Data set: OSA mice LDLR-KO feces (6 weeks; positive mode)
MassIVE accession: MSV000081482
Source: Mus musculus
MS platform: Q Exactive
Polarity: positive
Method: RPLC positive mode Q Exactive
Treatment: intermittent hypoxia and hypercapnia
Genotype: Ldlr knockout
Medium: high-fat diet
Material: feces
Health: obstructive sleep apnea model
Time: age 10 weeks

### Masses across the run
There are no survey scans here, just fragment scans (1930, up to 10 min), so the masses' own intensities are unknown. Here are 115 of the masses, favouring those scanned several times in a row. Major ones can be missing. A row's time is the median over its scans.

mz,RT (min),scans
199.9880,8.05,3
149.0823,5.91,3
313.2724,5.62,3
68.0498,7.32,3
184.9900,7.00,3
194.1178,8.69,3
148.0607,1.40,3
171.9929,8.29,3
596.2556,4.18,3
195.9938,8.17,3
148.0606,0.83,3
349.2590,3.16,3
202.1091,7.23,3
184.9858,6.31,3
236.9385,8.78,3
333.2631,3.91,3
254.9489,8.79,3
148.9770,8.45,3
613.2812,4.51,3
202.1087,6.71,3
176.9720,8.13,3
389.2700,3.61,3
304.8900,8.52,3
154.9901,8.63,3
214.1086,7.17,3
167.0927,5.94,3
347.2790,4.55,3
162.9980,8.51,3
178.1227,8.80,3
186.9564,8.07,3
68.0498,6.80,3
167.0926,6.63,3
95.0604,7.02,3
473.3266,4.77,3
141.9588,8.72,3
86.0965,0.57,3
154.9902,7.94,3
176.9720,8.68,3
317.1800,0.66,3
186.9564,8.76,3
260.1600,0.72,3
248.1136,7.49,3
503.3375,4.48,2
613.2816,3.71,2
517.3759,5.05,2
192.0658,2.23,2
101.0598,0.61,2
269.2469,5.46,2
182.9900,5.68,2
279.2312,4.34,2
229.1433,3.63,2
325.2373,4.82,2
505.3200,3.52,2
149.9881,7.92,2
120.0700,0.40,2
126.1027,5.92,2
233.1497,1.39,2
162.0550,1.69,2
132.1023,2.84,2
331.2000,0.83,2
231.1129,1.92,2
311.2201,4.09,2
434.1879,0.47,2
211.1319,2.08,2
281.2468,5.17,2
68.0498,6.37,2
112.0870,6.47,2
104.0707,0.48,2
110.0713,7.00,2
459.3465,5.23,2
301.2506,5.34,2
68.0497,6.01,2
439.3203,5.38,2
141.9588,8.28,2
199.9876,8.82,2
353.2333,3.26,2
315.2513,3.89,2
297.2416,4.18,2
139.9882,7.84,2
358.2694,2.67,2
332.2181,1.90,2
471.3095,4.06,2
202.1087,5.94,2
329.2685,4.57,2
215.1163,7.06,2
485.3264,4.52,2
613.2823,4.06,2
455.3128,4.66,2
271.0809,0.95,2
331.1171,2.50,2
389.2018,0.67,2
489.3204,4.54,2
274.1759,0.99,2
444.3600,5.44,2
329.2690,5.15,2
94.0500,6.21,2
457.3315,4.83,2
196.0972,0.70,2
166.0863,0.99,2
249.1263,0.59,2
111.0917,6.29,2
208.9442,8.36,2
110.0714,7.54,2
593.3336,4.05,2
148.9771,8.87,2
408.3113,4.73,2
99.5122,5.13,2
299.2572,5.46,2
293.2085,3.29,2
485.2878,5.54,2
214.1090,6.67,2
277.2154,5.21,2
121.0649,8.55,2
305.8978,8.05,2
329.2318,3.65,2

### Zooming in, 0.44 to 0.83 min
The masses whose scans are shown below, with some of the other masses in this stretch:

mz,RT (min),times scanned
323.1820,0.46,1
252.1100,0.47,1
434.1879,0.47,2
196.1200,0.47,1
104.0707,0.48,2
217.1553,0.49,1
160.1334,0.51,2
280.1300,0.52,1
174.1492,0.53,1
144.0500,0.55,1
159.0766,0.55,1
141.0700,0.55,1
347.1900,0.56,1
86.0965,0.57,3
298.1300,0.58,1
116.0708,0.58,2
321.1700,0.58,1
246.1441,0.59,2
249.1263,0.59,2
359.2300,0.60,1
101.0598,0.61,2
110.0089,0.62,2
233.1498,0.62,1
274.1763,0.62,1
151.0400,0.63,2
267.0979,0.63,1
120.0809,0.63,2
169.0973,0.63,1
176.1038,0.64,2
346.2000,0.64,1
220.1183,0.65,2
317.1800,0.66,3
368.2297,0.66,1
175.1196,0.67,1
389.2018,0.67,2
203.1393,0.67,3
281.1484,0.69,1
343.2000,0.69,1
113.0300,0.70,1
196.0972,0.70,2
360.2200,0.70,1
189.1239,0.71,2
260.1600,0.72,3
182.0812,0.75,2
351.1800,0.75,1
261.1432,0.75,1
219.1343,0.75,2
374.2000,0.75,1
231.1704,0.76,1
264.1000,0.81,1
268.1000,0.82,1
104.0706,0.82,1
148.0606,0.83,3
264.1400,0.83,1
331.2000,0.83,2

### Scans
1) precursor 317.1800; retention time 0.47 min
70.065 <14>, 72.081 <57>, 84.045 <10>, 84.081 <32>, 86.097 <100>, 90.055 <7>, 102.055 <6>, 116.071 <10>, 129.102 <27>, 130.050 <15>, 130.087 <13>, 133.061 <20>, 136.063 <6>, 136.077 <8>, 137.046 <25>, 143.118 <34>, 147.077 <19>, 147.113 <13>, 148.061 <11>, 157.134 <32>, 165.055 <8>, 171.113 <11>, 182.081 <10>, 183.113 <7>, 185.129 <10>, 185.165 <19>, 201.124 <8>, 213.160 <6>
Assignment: C13H25N4O5+; most likely C13H24N4O5 as [M+H]+. No structure assigned.
Peak formulas, by exact mass:
- 213.160 = C11H21N2O2+ loss of C2H4N2O3
- 201.124 = C9H17N2O3+ loss of C4H8N2O2
- 185.165 = C10H21N2O+ loss of C3H4N2O4
- 185.129 = C9H17N2O2+ loss of C4H8N2O3
- 183.113 = C9H15N2O2+ loss of C4H10N2O3
- 182.081 = C9H12NO3+ loss of C4H13N3O2
- 171.113 = C8H15N2O2+ loss of C5H10N2O3
- 165.055 = C9H9O3+
- 157.134 = C8H17N2O+ loss of C5H8N2O4
- 148.061 = C5H10NO4+ loss of C8H15N3O
- 147.113 = C6H15N2O2+ loss of C7H10N2O3
- 147.077 = C5H11N2O3+ loss of C8H14N2O2
- 143.118 = C7H15N2O+ loss of C6H10N2O4
- 137.046 = C5H5N4O+
- 136.077 = C8H10NO+ loss of C5H15N3O4
- 133.061 = C4H9N2O3+ loss of C9H16N2O2
- 130.087 = C6H12NO2+ loss of C7H13N3O3
- 130.050 = C5H8NO3+ loss of C8H17N3O2
- 129.102 = C6H13N2O+ loss of C7H12N2O4
- 116.071 = C5H10NO2+
- 102.055 = C4H8NO2+
- 90.055 = C3H8NO2+
- 86.097 = C5H12N+
- 84.081 = C5H10N+
- 84.045 = C4H6NO+
- 72.081 = C4H10N+
- 70.065 = C4H8N+

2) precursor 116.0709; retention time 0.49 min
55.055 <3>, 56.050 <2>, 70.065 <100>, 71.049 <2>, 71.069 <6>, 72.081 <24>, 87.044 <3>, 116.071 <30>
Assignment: Ion formula C5H10NO2+; adduct and structure open. Class: Carboxylic acids and derivatives. Possibly formed in the source.
Peak formulas, by exact mass:
- 116.071 = C5H10NO2+ precursor
- 72.081 = C4H10N+ loss of CO2
- 70.065 = C4H8N+ loss of CH2O2

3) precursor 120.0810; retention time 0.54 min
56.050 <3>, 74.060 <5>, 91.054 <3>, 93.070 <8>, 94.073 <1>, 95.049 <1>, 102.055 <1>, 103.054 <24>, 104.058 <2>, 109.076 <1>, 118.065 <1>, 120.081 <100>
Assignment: Ion formula C8H10N+; adduct and structure open. Possibly formed in the source.
Peak formulas, by exact mass:
- 120.081 = C8H10N+ precursor
- 103.054 = C8H7+ loss of NH3
- 93.070 = C7H9+ loss of HCN
- 91.054 = C7H7+ loss of CH3N
- 56.050 = C3H6N+ loss of C5H4

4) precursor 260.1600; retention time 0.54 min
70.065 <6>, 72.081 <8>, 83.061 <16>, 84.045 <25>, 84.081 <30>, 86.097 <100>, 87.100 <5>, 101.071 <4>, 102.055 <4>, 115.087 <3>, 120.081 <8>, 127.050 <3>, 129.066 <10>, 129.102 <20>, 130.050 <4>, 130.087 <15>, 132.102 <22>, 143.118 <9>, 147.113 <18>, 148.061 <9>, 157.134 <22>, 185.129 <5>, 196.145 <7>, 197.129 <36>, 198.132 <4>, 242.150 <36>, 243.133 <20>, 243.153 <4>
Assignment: C11H22N3O4+; most likely C11H21N3O4 as [M+H]+. No structure assigned.
Peak formulas, by exact mass:
- 243.133 = C11H19N2O4+ loss of NH3
- 242.150 = C11H20N3O3+ loss of H2O
- 197.129 = C10H17N2O2+ loss of CH5NO2
- 196.145 = C10H18N3O+ loss of CH2O2 + H2O
- 185.129 = C9H17N2O2+ loss of C2H5NO2
- 157.134 = C8H17N2O+ loss of C3H5NO3
- 148.061 = C5H10NO4+ loss of C6H12N2
- 147.113 = C6H15N2O2+ loss of C5H7NO2
- 143.118 = C7H15N2O+ loss of C4H7NO3
- 132.102 = C6H14NO2+ loss of C5H8N2O2
- 130.087 = C6H12NO2+ loss of C5H10N2O2
- 129.102 = C6H13N2O+ loss of C5H9NO3
- 129.066 = C5H9N2O2+ loss of C6H13NO2
- 120.081 = C8H10N+
- 101.071 = C4H9N2O+ loss of C7H13NO3
- 86.097 = C5H12N+ loss of C6H10N2O4
- 84.081 = C5H10N+ loss of C6H12N2O4
- 84.045 = C4H6NO+ loss of C7H16N2O3
- 83.061 = C4H7N2+ loss of C7H15NO4
- 72.081 = C4H10N+ loss of C7H12N2O4
- 70.065 = C4H8N+ loss of C7H14N2O4

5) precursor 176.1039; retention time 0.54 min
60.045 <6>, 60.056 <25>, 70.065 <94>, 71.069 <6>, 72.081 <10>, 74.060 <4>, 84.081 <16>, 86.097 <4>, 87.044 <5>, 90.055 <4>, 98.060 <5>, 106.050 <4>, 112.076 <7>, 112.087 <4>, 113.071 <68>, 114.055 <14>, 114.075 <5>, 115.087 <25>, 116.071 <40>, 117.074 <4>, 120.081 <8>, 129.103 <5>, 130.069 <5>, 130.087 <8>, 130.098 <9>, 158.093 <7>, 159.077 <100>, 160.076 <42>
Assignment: Formula C6H13N3O3, ion [M+H]+. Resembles Citrulline (NC(=O)NCCCC(N)C(=O)O) but not peak for peak; possibly an isomer.
Peak formulas, by exact mass:
- 159.077 = C6H11N2O3+ loss of NH3
- 130.098 = C5H12N3O+ loss of CH2O2
- 116.071 = C5H10NO2+ loss of CH4N2O
- 115.087 = C5H11N2O+ loss of CH3NO2
- 114.055 = C5H8NO2+ loss of CH6N2O
- 113.071 = C5H9N2O+ loss of CH5NO2
- 70.065 = C4H8N+ loss of C2H6N2O3

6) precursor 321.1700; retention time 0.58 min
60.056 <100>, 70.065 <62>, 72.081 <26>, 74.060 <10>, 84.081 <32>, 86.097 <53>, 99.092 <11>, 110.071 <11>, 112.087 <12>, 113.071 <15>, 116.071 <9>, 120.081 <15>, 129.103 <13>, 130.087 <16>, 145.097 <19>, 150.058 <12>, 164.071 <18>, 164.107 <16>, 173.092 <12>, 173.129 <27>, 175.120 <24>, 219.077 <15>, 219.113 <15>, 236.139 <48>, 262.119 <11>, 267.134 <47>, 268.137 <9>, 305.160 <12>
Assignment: Low-mass fragments fit 120.081 C8H10N+, 116.071 C5H10NO2+, 113.071 C5H9N2O+, 99.092 C5H11N2+, 86.097 C5H12N+, 84.081 C5H10N+, 74.060 C3H8NO+, 72.081 C4H10N+, 70.065 C4H8N+. Often a marker: 120.081 (phenylalanine immonium), 86.097 (leucine or isoleucine immonium), 84.081 (lysine or pipecolate immonium); isomers are possible.

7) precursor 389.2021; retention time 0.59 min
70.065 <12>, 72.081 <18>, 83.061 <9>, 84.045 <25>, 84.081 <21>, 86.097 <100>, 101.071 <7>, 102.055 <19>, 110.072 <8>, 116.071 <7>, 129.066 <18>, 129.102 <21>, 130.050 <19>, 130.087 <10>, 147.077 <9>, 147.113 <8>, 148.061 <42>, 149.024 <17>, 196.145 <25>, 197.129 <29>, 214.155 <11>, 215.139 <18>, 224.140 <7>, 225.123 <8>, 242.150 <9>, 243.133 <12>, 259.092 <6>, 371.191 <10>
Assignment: C16H29N4O7+; most likely C16H28N4O7 as [M+H]+. No structure assigned. Class: Polypeptides.
Peak formulas, by exact mass:
- 371.191 = C16H27N4O6+ loss of H2O
- 259.092 = C10H15N2O6+ loss of C6H14N2O
- 243.133 = C11H19N2O4+ loss of C5H10N2O3
- 242.150 = C11H20N3O3+ loss of C5H9NO4
- 225.123 = C11H17N2O3+ loss of C5H12N2O4
- 224.140 = C11H18N3O2+ loss of C5H11NO5
- 215.139 = C10H19N2O3+ loss of C6H10N2O4
- 214.155 = C10H20N3O2+ loss of C6H9NO5
- 197.129 = C10H17N2O2+ loss of C6H12N2O5
- 196.145 = C10H18N3O+ loss of C6H11NO6
- 149.024 = C8H5O3+
- 148.061 = C5H10NO4+
- 147.113 = C6H15N2O2+
- 147.077 = C5H11N2O3+
- 130.087 = C6H12NO2+
- 130.050 = C5H8NO3+
- 129.102 = C6H13N2O+
- 129.066 = C5H9N2O2+
- 116.071 = C5H10NO2+
- 110.072 = C5H8N3+
- 102.055 = C4H8NO2+
- 101.071 = C4H9N2O+
- 86.097 = C5H12N+
- 84.081 = C5H10N+
- 84.045 = C4H6NO+
- 83.061 = C4H7N2+
- 72.081 = C4H10N+
- 70.065 = C4H8N+

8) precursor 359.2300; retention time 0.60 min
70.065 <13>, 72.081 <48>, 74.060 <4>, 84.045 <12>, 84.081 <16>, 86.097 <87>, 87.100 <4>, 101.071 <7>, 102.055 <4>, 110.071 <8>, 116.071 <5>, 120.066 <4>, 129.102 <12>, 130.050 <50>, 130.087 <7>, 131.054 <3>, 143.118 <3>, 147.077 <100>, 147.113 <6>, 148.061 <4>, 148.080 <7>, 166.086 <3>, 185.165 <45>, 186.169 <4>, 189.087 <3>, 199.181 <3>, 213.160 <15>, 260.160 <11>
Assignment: C16H31N4O5+; most likely C16H30N4O5 as [M+H]+. No structure assigned. Class: Polypeptides.
Structure candidates for C16H30N4O5 [M+H]+, most likely first:
- Val-Leu-Gln, CC(C)CC(NC(=O)C(N)C(C)C)C(=O)NC(CCC(N)=O)C(=O)O 21%
- Val-Ile-Gln, CCC(C)C(NC(=O)C(N)C(C)C)C(=O)NC(CCC(N)=O)C(=O)O 12%
- something else 67%
Peak formulas, by exact mass:
- 260.160 = C11H22N3O4+ loss of C5H9NO
- 213.160 = C11H21N2O2+ loss of C5H10N2O3
- 185.165 = C10H21N2O+ loss of C6H10N2O4
- 148.061 = C5H10NO4+
- 147.113 = C6H15N2O2+
- 147.077 = C5H11N2O3+
- 130.087 = C6H12NO2+
- 130.050 = C5H8NO3+
- 129.102 = C6H13N2O+
- 116.071 = C5H10NO2+
- 110.071 = C5H8N3+
- 101.071 = C4H9N2O+
- 86.097 = C5H12N+
- 84.081 = C5H10N+
- 84.045 = C4H6NO+
- 72.081 = C4H10N+
- 70.065 = C4H8N+

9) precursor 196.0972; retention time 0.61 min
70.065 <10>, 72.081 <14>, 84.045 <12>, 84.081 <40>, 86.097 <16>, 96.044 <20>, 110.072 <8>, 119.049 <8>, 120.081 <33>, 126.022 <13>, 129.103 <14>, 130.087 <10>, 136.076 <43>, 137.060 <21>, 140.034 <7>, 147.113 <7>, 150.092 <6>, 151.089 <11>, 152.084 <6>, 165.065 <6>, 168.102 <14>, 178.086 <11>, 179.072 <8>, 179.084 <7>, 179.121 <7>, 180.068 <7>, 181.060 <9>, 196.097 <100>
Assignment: Best ion formula, uncertain: C10H14NO3+.
Structure candidates for C10H13NO3 [M+H]+, most likely first:
- Tyrosine methyl ester, COC(=O)C(N)Cc1ccc(O)cc1 45%
- something else 55%
Peak formulas, by exact mass:
- 196.097 = C10H14NO3+ precursor
- 178.086 = C10H12NO2+ loss of H2O
- 168.102 = C9H14NO2+ loss of CO
- 152.084 = C9H12O2+•
- 150.092 = C9H12NO+ loss of CH2O2
- 140.034 = C6H6NO3+ loss of C4H8
- 137.060 = C8H9O2+ loss of C2H5NO
- 136.076 = C8H10NO+ loss of C2H4O2
- 130.087 = C6H12NO2+ loss of C4H2O
- 120.081 = C8H10N+ loss of C2H4O3
- 119.049 = C8H7O+ loss of C2H7NO2
- 96.044 = C5H6NO+ loss of C5H8O2
- 84.081 = C5H10N+ loss of C5H4O3
- 84.045 = C4H6NO+ loss of C6H8O2
- 72.081 = C4H10N+ loss of C6H4O3
- 70.065 = C4H8N+ loss of C6H6O3

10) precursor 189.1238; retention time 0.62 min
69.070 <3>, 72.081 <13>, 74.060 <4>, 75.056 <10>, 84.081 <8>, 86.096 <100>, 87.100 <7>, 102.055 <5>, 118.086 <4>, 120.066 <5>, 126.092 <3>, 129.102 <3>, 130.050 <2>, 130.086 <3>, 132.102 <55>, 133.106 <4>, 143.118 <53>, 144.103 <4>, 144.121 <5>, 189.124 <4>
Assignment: C8H17N2O3+; most likely C8H16N2O3 as [M+H]+. No structure assigned. Class: Carboxylic acids and derivatives.
Structure candidates for C8H16N2O3 [M+H]+, most likely first:
- Gly-Ile, CCC(C)C(NC(=O)CN)C(=O)O 14%
- Gly-Leu, CC(C)CC(NC(=O)CN)C(=O)O 7%
- something else 79%
Peak formulas, by exact mass:
- 189.124 = C8H17N2O3+ precursor
- 143.118 = C7H15N2O+ loss of CH2O2
- 132.102 = C6H14NO2+ loss of C2H3NO
- 120.066 = C4H10NO3+ loss of C4H7N
- 102.055 = C4H8NO2+ loss of C4H9NO
- 86.096 = C5H12N+ loss of C3H5NO3
- 84.081 = C5H10N+ loss of C3H7NO3
- 75.056 = C2H7N2O+ loss of C6H10O2
- 74.060 = C3H8NO+ loss of C5H9NO2
- 72.081 = C4H10N+ loss of C4H7NO3

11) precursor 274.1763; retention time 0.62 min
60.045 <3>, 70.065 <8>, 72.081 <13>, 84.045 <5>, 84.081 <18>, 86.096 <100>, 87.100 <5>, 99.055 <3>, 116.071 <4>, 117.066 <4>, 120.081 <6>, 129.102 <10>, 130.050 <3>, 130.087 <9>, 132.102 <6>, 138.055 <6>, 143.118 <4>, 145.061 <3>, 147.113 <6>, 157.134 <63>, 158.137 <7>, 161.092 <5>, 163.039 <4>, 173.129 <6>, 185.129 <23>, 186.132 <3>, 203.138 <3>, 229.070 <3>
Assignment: C12H24N3O4+; most likely C12H23N3O4 as [M+H]+. No structure assigned. Class: Polypeptides.
Structure candidates for C12H23N3O4 [M+H]+, most likely first:
- Ile-Ala-Ala, CCC(C)C(N)C(=O)NC(C)C(=O)NC(C)C(=O)O 15%
- Leu-Ala-Ala, CC(C)CC(N)C(=O)NC(C)C(=O)NC(C)C(=O)O 11%
- something else 74%
Peak formulas, by exact mass:
- 185.129 = C9H17N2O2+ loss of C3H7NO2
- 173.129 = C8H17N2O2+ loss of C4H7NO2
- 161.092 = C6H13N2O3+ loss of C6H11NO
- 157.134 = C8H17N2O+ loss of C4H7NO3
- 147.113 = C6H15N2O2+ loss of C6H9NO2
- 138.055 = C7H8NO2+
- 132.102 = C6H14NO2+ loss of C6H10N2O2
- 130.087 = C6H12NO2+ loss of C6H12N2O2
- 129.102 = C6H13N2O+ loss of C6H11NO3
- 120.081 = C8H10N+
- 116.071 = C5H10NO2+ loss of C7H14N2O2
- 86.096 = C5H12N+ loss of C7H12N2O4
- 84.081 = C5H10N+ loss of C7H14N2O4
- 84.045 = C4H6NO+ loss of C8H18N2O3
- 72.081 = C4H10N+
- 70.065 = C4H8N+

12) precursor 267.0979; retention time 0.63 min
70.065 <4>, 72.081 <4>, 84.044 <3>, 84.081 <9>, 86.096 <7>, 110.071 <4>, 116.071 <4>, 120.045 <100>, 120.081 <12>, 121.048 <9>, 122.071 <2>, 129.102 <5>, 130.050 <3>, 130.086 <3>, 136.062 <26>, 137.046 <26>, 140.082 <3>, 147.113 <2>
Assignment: [M+H]+ of C12H14N2O5; best candidate, uncertain: Aminobenzoyl-glutamate, Nc1ccc(C(=O)NC(CCC(=O)O)C(=O)O)cc1. Class: Carboxylic acids and derivatives.
Structure candidates for C12H14N2O5 [M+H]+, most likely first:
- Aminobenzoyl-glutamate, Nc1ccc(C(=O)NC(CCC(=O)O)C(=O)O)cc1 70%
- something else 30%
Peak formulas, by exact mass:
- 137.046 = C7H7NO2+•
- 136.062 = C7H8N2O+•
- 120.081 = C8H10N+ loss of C4H5NO5
- 120.045 = C7H6NO+ loss of C5H9NO4
- 84.081 = C5H10N+ loss of C7H5NO5

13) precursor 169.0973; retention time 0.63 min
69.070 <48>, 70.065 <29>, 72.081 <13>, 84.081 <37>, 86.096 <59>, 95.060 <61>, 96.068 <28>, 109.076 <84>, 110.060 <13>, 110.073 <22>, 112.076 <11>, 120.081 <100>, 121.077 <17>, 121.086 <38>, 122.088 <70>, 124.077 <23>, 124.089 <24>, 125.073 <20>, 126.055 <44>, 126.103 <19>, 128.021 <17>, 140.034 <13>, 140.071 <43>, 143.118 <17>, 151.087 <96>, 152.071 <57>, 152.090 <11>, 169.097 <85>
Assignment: C8H13N2O2+; most likely C8H12N2O2 as [M+H]+. No structure assigned.
Structure candidates for C8H12N2O2 [M+H]+, most likely first:
- 4-(3-methylimidazol-4-yl)butanoic acid, Cn1cncc1CCCC(=O)O 18%
- something else 82%
Peak formulas, by exact mass:
- 169.097 = C8H13N2O2+ precursor
- 152.071 = C8H10NO2+ loss of NH3
- 151.087 = C8H11N2O+ loss of H2O
- 140.071 = C7H10NO2+ loss of CH3N
- 126.055 = C6H8NO2+ loss of C2H5N
- 121.077 = C7H9N2+ loss of CH4O2
- 112.076 = C6H10NO+ loss of C2H3NO
- 110.060 = C6H8NO+ loss of C2H5NO
- 109.076 = C6H9N2+ loss of C2H4O2
- 95.060 = C5H7N2+ loss of C3H6O2
- 86.096 = C5H12N+ loss of C3HNO2
- 84.081 = C5H10N+ loss of C3H3NO2
- 72.081 = C4H10N+ loss of C4H3NO2
- 70.065 = C4H8N+ loss of C4H5NO2
- 69.070 = C5H9+ loss of C3H4N2O2

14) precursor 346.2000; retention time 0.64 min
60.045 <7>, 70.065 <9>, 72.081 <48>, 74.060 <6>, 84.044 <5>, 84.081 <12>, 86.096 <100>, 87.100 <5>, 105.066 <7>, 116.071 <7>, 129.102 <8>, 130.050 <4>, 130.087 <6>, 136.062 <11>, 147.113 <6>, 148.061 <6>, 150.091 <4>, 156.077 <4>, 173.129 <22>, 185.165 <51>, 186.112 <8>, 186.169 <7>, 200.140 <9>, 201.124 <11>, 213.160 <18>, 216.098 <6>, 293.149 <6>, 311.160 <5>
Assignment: C15H28N3O6+; most likely C15H27N3O6 as [M+H]+. No structure assigned. Class: Polypeptides.
Structure candidates for C15H27N3O6 [M+H]+, most likely first:
- Val-Leu-Asp, CC(C)CC(NC(=O)C(N)C(C)C)C(=O)NC(CC(=O)O)C(=O)O 11%
- Val-Ile-Asp, CCC(C)C(NC(=O)C(N)C(C)C)C(=O)NC(CC(=O)O)C(=O)O 5%
- Leu-Val-Asp, CC(C)CC(N)C(=O)NC(C(=O)NC(CC(=O)O)C(=O)O)C(C)C 3%
- something else 81%
Peak formulas, by exact mass:
- 311.160 = C15H23N2O5+ loss of H2O + NH3
- 293.149 = C15H21N2O4+ loss of 2 H2O + NH3
- 216.098 = C8H14N3O4+ loss of C7H14O2
- 213.160 = C11H21N2O2+ loss of C4H7NO4
- 201.124 = C9H17N2O3+ loss of C6H11NO3
- 200.140 = C9H18N3O2+ loss of C6H10O4
- 186.112 = C9H16NO3+ loss of C6H12N2O3
- 185.165 = C10H21N2O+ loss of C5H7NO5
- 173.129 = C8H17N2O2+ loss of C7H11NO4
- 156.077 = C6H10N3O2+ loss of C9H18O4
- 150.091 = C9H12NO+ loss of C6H16N2O5
- 148.061 = C5H10NO4+ loss of C10H18N2O2
- 147.113 = C6H15N2O2+ loss of C9H13NO4
- 136.062 = C7H8N2O+•
- 130.087 = C6H12NO2+
- 130.050 = C5H8NO3+
- 129.102 = C6H13N2O+
- 116.071 = C5H10NO2+
- 105.066 = C3H9N2O2+
- 86.096 = C5H12N+
- 84.081 = C5H10N+
- 84.044 = C4H6NO+
- 74.060 = C3H8NO+
- 72.081 = C4H10N+
- 70.065 = C4H8N+
- 60.045 = C2H6NO+

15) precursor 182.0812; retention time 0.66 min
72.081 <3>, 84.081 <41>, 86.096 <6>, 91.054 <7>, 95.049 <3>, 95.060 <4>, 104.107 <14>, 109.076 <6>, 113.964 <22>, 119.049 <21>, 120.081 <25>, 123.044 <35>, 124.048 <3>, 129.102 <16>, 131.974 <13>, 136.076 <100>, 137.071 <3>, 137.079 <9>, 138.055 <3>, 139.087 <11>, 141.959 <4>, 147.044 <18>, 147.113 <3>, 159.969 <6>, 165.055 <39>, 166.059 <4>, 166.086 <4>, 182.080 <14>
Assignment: Level 4: C9H12NO3+.
Peak formulas, by exact mass:
- 182.080 = C9H12NO3+ precursor
- 165.055 = C9H9O3+ loss of NH3
- 147.044 = C9H7O2+ loss of H2O + NH3
- 136.076 = C8H10NO+ loss of CH2O2
- 123.044 = C7H7O2+ loss of C2H5NO
- 120.081 = C8H10N+ loss of CH2O3
- 119.049 = C8H7O+ loss of CH5NO2
- 91.054 = C7H7+ loss of C2H5NO3
- 84.081 = C5H10N+ loss of C4H2O3

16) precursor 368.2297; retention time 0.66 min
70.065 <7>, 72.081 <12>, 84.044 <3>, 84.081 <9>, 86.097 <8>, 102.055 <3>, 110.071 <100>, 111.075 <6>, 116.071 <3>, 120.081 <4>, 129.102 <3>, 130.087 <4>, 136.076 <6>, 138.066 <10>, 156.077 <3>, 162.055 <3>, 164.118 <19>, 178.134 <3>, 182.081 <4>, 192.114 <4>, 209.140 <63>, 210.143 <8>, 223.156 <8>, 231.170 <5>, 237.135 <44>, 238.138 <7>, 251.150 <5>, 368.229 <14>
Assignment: C17H30N5O4+; most likely C17H29N5O4 as [M+H]+. No structure assigned.
Structure candidates for C17H29N5O4 [M+H]+, most likely first:
- CCC(C)C(NC(=O)C(NC(=O)C(N)Cc1cnc[nH]1)C(C)C)C(=O)O 17%
- CC(C)CC(NC(=O)C(NC(=O)C(N)Cc1cnc[nH]1)C(C)C)C(=O)O 6%
- something else 77%
Peak formulas, by exact mass:
- 368.229 = C17H30N5O4+ precursor
- 251.150 = C12H19N4O2+ loss of C5H11NO2
- 237.135 = C11H17N4O2+ loss of C6H13NO2
- 231.170 = C11H23N2O3+ loss of C6H7N3O
- 223.156 = C11H19N4O+ loss of C6H11NO3
- 209.140 = C10H17N4O+ loss of C7H13NO3
- 182.081 = C9H12NO3+ loss of C8H18N4O
- 164.118 = C9H14N3+
- 138.066 = C6H8N3O+
- 136.076 = C8H10NO+
- 110.071 = C5H8N3+
- 86.097 = C5H12N+
- 84.081 = C5H10N+
- 72.081 = C4H10N+
- 70.065 = C4H8N+

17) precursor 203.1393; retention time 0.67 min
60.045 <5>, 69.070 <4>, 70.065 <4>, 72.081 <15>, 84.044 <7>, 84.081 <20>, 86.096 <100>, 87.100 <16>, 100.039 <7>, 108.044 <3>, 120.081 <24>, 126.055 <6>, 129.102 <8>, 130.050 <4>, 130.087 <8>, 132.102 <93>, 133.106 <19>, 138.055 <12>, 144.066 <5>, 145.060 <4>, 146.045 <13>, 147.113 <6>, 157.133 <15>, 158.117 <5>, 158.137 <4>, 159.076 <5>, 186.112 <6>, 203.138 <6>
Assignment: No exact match. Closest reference: Gly-Ile, CCC(C)C(NC(=O)CN)C(=O)O ([M+H]+ 189.1234), shifted by +14.0157 (+CH2). Likely C9H18N2O3, observed as [M+H]+. The scaffold is a hypothesis.
Peak formulas, by exact mass:
- 203.138 = C9H19N2O3+ precursor
- 158.117 = C8H16NO2+ loss of CH3NO
- 157.133 = C8H17N2O+ loss of CH2O2
- 144.066 = C6H10NO3+ loss of C3H9N
- 132.102 = C6H14NO2+ loss of C3H5NO
- 130.087 = C6H12NO2+ loss of C3H7NO
- 130.050 = C5H8NO3+ loss of C4H11N
- 129.102 = C6H13N2O+ loss of C3H6O2
- 126.055 = C6H8NO2+
- 120.081 = C8H10N+
- 86.096 = C5H12N+ loss of C4H7NO3
- 84.081 = C5H10N+ loss of C4H9NO3
- 84.044 = C4H6NO+ loss of C5H13NO2
- 72.081 = C4H10N+ loss of C5H9NO3
- 70.065 = C4H8N+ loss of C5H11NO3
- 69.070 = C5H9+ loss of C4H10N2O3
- 60.045 = C2H6NO+ loss of C7H13NO2

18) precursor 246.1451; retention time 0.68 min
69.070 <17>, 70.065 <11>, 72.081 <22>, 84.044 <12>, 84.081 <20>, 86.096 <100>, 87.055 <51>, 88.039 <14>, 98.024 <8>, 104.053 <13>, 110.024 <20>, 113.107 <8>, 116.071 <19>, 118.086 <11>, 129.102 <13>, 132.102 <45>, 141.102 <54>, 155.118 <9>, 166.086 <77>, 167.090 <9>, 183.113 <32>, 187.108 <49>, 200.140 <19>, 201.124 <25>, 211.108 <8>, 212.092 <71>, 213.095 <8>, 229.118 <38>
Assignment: C10H20N3O4+; most likely C10H19N3O4 as [M+H]+. No structure assigned.
Structure candidates for C10H19N3O4 [M+H]+, most likely first:
- Asparaginyl-Isoleucine, CCC(C)C(NC(=O)C(N)CC(N)=O)C(=O)O 18%
- Asn-Leu, CC(C)CC(NC(=O)C(N)CC(N)=O)C(=O)O 4%
- something else 78%
Peak formulas, by exact mass:
- 229.118 = C10H17N2O4+ loss of NH3
- 211.108 = C10H15N2O3+ loss of H2O + NH3
- 201.124 = C9H17N2O3+ loss of CH3NO
- 200.140 = C9H18N3O2+ loss of CH2O2
- 187.108 = C8H15N2O3+ loss of C2H5NO
- 183.113 = C9H15N2O2+ loss of CH5NO2
- 166.086 = C9H12NO2+
- 155.118 = C8H15N2O+ loss of C2H5NO3
- 141.102 = C7H13N2O+ loss of C3H7NO3
- 132.102 = C6H14NO2+ loss of C4H6N2O2
- 129.102 = C6H13N2O+ loss of C4H7NO3
- 118.086 = C5H12NO2+ loss of C5H8N2O2
- 116.071 = C5H10NO2+ loss of C5H10N2O2
- 113.107 = C6H13N2+ loss of C4H7NO4
- 110.024 = C5H4NO2+
- 98.024 = C4H4NO2+ loss of C6H16N2O2
- 88.039 = C3H6NO2+ loss of C7H14N2O2
- 87.055 = C3H7N2O+ loss of C7H13NO3
- 86.096 = C5H12N+ loss of C5H8N2O4
- 84.081 = C5H10N+ loss of C5H10N2O4
- 84.044 = C4H6NO+ loss of C6H14N2O3
- 72.081 = C4H10N+ loss of C6H10N2O4
- 70.065 = C4H8N+ loss of C6H12N2O4
- 69.070 = C5H9+ loss of C5H11N3O4

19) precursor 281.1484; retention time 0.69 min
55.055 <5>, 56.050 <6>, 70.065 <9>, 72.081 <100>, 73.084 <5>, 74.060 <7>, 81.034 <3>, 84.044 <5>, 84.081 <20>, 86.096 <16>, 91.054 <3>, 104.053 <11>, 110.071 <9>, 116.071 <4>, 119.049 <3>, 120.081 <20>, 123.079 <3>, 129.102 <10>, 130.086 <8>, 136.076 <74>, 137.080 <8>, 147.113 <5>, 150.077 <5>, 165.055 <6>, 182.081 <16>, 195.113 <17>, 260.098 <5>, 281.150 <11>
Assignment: Likely Val-Tyr, CC(C)C(N)C(=O)NC(Cc1ccc(O)cc1)C(=O)O or a close isomer (C14H20N2O4, [M+H]+). Class: Carboxylic acids and derivatives.
Peak formulas, by exact mass:
- 281.150 = C14H21N2O4+ precursor
- 195.113 = C10H15N2O2+ loss of C4H6O2
- 182.081 = C9H12NO3+ loss of C5H9NO
- 165.055 = C9H9O3+ loss of C5H12N2O
- 150.077 = C5H12NO4+ loss of C9H9N
- 147.113 = C6H15N2O2+ loss of C8H6O2
- 136.076 = C8H10NO+ loss of C6H11NO3
- 130.086 = C6H12NO2+ loss of C8H9NO2
- 129.102 = C6H13N2O+ loss of C8H8O3
- 120.081 = C8H10N+ loss of C6H11NO4
- 116.071 = C5H10NO2+ loss of C9H11NO2
- 86.096 = C5H12N+ loss of C9H9NO4
- 84.081 = C5H10N+ loss of C9H11NO4
- 84.044 = C4H6NO+ loss of C10H15NO3
- 74.060 = C3H8NO+
- 72.081 = C4H10N+
- 70.065 = C4H8N+
- 56.050 = C3H6N+
- 55.055 = C4H7+

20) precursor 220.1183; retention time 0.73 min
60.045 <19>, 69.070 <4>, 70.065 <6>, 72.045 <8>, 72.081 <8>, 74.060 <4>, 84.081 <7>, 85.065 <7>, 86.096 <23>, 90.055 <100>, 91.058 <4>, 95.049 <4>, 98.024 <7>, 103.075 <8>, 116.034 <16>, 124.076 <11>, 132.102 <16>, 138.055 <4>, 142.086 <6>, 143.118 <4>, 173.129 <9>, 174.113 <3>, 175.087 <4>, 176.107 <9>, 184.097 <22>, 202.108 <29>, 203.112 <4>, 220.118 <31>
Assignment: Level 3: C9H17NO5 | [M+H]+ | pantothenic acid or isomer | CC(C)(CO)C(O)C(=O)NCCC(=O)O. (Organic oxygen compounds > Organooxygen compounds).
Peak formulas, by exact mass:
- 220.118 = C9H18NO5+ precursor
- 202.108 = C9H16NO4+ loss of H2O
- 184.097 = C9H14NO3+ loss of 2 H2O
- 174.113 = C8H16NO3+ loss of CH2O2
- 142.086 = C7H12NO2+ loss of C2H6O3
- 124.076 = C7H10NO+
- 116.034 = C4H6NO3+ loss of C5H12O2
- 103.075 = C5H11O2+ loss of C4H7NO3
- 98.024 = C4H4NO2+
- 95.049 = C6H7O+
- 90.055 = C3H8NO2+ loss of C6H10O3
- 86.096 = C5H12N+ loss of C4H6O5
- 85.065 = C5H9O+ loss of C4H9NO4
- 72.045 = C3H6NO+ loss of C6H12O4
- 69.070 = C5H9+ loss of C4H9NO5

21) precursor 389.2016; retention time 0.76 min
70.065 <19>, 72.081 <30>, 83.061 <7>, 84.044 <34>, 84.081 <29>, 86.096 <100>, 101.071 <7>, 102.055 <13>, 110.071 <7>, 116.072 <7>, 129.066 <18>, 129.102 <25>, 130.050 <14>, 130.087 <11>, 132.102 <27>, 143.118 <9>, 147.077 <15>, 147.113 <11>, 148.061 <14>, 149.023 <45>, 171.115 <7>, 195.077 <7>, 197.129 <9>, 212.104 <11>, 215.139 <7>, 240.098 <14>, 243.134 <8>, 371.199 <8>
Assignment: C16H29N4O7+; most likely C16H28N4O7 as [M+H]+. No structure assigned.
Peak formulas, by exact mass:
- 243.134 = C11H19N2O4+ loss of C5H10N2O3
- 240.098 = C10H14N3O4+ loss of C6H15NO3
- 215.139 = C10H19N2O3+ loss of C6H10N2O4
- 212.104 = C9H14N3O3+ loss of C7H15NO4
- 197.129 = C10H17N2O2+ loss of C6H12N2O5
- 195.077 = C9H11N2O3+ loss of C7H18N2O4
- 149.023 = C8H5O3+
- 148.061 = C5H10NO4+
- 147.113 = C6H15N2O2+
- 147.077 = C5H11N2O3+
- 143.118 = C7H15N2O+
- 132.102 = C6H14NO2+
- 130.087 = C6H12NO2+
- 130.050 = C5H8NO3+
- 129.102 = C6H13N2O+
- 129.066 = C5H9N2O2+
- 116.072 = C5H10NO2+
- 110.071 = C5H8N3+
- 102.055 = C4H8NO2+
- 101.071 = C4H9N2O+
- 86.096 = C5H12N+
- 84.081 = C5H10N+
- 84.044 = C4H6NO+
- 83.061 = C4H7N2+
- 72.081 = C4H10N+
- 70.065 = C4H8N+

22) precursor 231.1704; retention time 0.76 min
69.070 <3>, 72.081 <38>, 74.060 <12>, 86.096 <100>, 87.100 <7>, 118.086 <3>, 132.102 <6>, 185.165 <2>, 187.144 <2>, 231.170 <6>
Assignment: Tentatively H-Ile-Val-OH, CCC(C)C(N)C(=O)NC(C(=O)O)C(C)C or a related isomer (C11H22N2O3, [M+H]+).
Peak formulas, by exact mass:
- 231.170 = C11H23N2O3+ precursor
- 132.102 = C6H14NO2+ loss of C5H9NO
- 86.096 = C5H12N+ loss of C6H11NO3
- 74.060 = C3H8NO+ loss of C8H15NO2
- 72.081 = C4H10N+ loss of C7H13NO3

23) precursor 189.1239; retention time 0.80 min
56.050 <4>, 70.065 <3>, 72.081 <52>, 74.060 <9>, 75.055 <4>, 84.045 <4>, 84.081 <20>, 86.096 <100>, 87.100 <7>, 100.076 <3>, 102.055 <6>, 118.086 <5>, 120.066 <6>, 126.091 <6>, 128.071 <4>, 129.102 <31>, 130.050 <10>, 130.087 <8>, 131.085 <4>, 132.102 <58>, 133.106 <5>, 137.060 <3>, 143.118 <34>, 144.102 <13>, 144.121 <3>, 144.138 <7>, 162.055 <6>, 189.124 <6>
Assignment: Ion formula C8H17N2O3+; adduct and structure open. Class: Carboxylic acids and derivatives.
Peak formulas, by exact mass:
- 189.124 = C8H17N2O3+ precursor
- 144.102 = C7H14NO2+ loss of CH3NO
- 143.118 = C7H15N2O+ loss of CH2O2
- 132.102 = C6H14NO2+ loss of C2H3NO
- 130.087 = C6H12NO2+ loss of C2H5NO
- 130.050 = C5H8NO3+ loss of C3H9N
- 129.102 = C6H13N2O+ loss of C2H4O2
- 128.071 = C6H10NO2+ loss of C2H7NO
- 126.091 = C7H12NO+ loss of CH5NO2
- 120.066 = C4H10NO3+ loss of C4H7N
- 118.086 = C5H12NO2+ loss of C3H5NO
- 102.055 = C4H8NO2+ loss of C4H9NO
- 86.096 = C5H12N+ loss of C3H5NO3
- 84.081 = C5H10N+ loss of C3H7NO3
- 84.045 = C4H6NO+ loss of C4H11NO2
- 74.060 = C3H8NO+ loss of C5H9NO2
- 72.081 = C4H10N+ loss of C4H7NO3
- 56.050 = C3H6N+ loss of C5H11NO3

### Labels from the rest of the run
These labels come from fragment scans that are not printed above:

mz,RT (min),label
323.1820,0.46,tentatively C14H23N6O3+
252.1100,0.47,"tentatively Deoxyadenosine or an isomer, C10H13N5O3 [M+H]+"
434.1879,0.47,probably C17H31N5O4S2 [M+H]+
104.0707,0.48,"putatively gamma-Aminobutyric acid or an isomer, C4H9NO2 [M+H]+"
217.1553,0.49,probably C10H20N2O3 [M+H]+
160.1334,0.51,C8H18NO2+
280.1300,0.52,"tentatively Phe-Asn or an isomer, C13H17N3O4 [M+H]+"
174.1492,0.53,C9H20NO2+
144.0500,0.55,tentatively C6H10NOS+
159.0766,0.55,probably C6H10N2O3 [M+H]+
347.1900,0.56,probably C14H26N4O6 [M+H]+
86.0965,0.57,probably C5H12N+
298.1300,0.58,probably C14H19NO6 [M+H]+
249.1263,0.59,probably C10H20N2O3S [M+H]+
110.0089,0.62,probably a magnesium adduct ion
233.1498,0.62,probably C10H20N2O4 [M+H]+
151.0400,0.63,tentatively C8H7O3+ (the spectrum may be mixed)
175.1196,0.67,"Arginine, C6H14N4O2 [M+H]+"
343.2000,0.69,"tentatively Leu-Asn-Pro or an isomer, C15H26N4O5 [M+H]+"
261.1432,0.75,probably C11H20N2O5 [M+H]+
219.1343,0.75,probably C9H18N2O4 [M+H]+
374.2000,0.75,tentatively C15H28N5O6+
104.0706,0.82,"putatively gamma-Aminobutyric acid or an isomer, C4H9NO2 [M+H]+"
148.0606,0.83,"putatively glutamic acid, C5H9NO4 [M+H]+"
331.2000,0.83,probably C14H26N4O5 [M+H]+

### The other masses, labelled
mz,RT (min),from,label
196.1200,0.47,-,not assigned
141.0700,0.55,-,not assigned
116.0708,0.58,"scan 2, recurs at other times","C5H10NO2+ (perhaps background, or a peak's tail)"
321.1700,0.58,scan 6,not assigned
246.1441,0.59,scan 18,probably C10H19N3O4 [M+H]+
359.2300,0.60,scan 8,probably C16H30N4O5 [M+H]+
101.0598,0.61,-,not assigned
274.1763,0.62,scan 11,probably C12H23N3O4 [M+H]+
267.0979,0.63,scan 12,"tentatively Aminobenzoyl-glutamate, C12H14N2O5 [M+H]+"
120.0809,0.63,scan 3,C8H10N+
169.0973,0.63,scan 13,probably C8H12N2O2 [M+H]+
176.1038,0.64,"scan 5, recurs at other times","tentatively Citrulline or an isomer, C6H13N3O3 [M+H]+ (perhaps background, or a peak's tail)"
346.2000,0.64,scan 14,probably C15H27N3O6 [M+H]+
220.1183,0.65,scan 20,"tentatively pantothenic acid or an isomer, C9H17NO5 [M+H]+"
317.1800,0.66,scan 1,probably C13H24N4O5 [M+H]+
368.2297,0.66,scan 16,probably C17H29N5O4 [M+H]+
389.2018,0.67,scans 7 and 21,probably C16H28N4O7 [M+H]+
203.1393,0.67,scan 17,probably C9H18N2O3 [M+H]+
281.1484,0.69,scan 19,"likely Val-Tyr or an isomer, C14H20N2O4 [M+H]+"
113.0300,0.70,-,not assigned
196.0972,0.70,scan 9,tentatively C10H14NO3+
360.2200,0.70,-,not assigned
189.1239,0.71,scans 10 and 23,probably C8H16N2O3 [M+H]+
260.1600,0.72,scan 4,probably C11H21N3O4 [M+H]+
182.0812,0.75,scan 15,C9H12NO3+
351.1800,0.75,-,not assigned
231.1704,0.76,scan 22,"tentatively H-Ile-Val-OH or an isomer, C11H22N2O3 [M+H]+"
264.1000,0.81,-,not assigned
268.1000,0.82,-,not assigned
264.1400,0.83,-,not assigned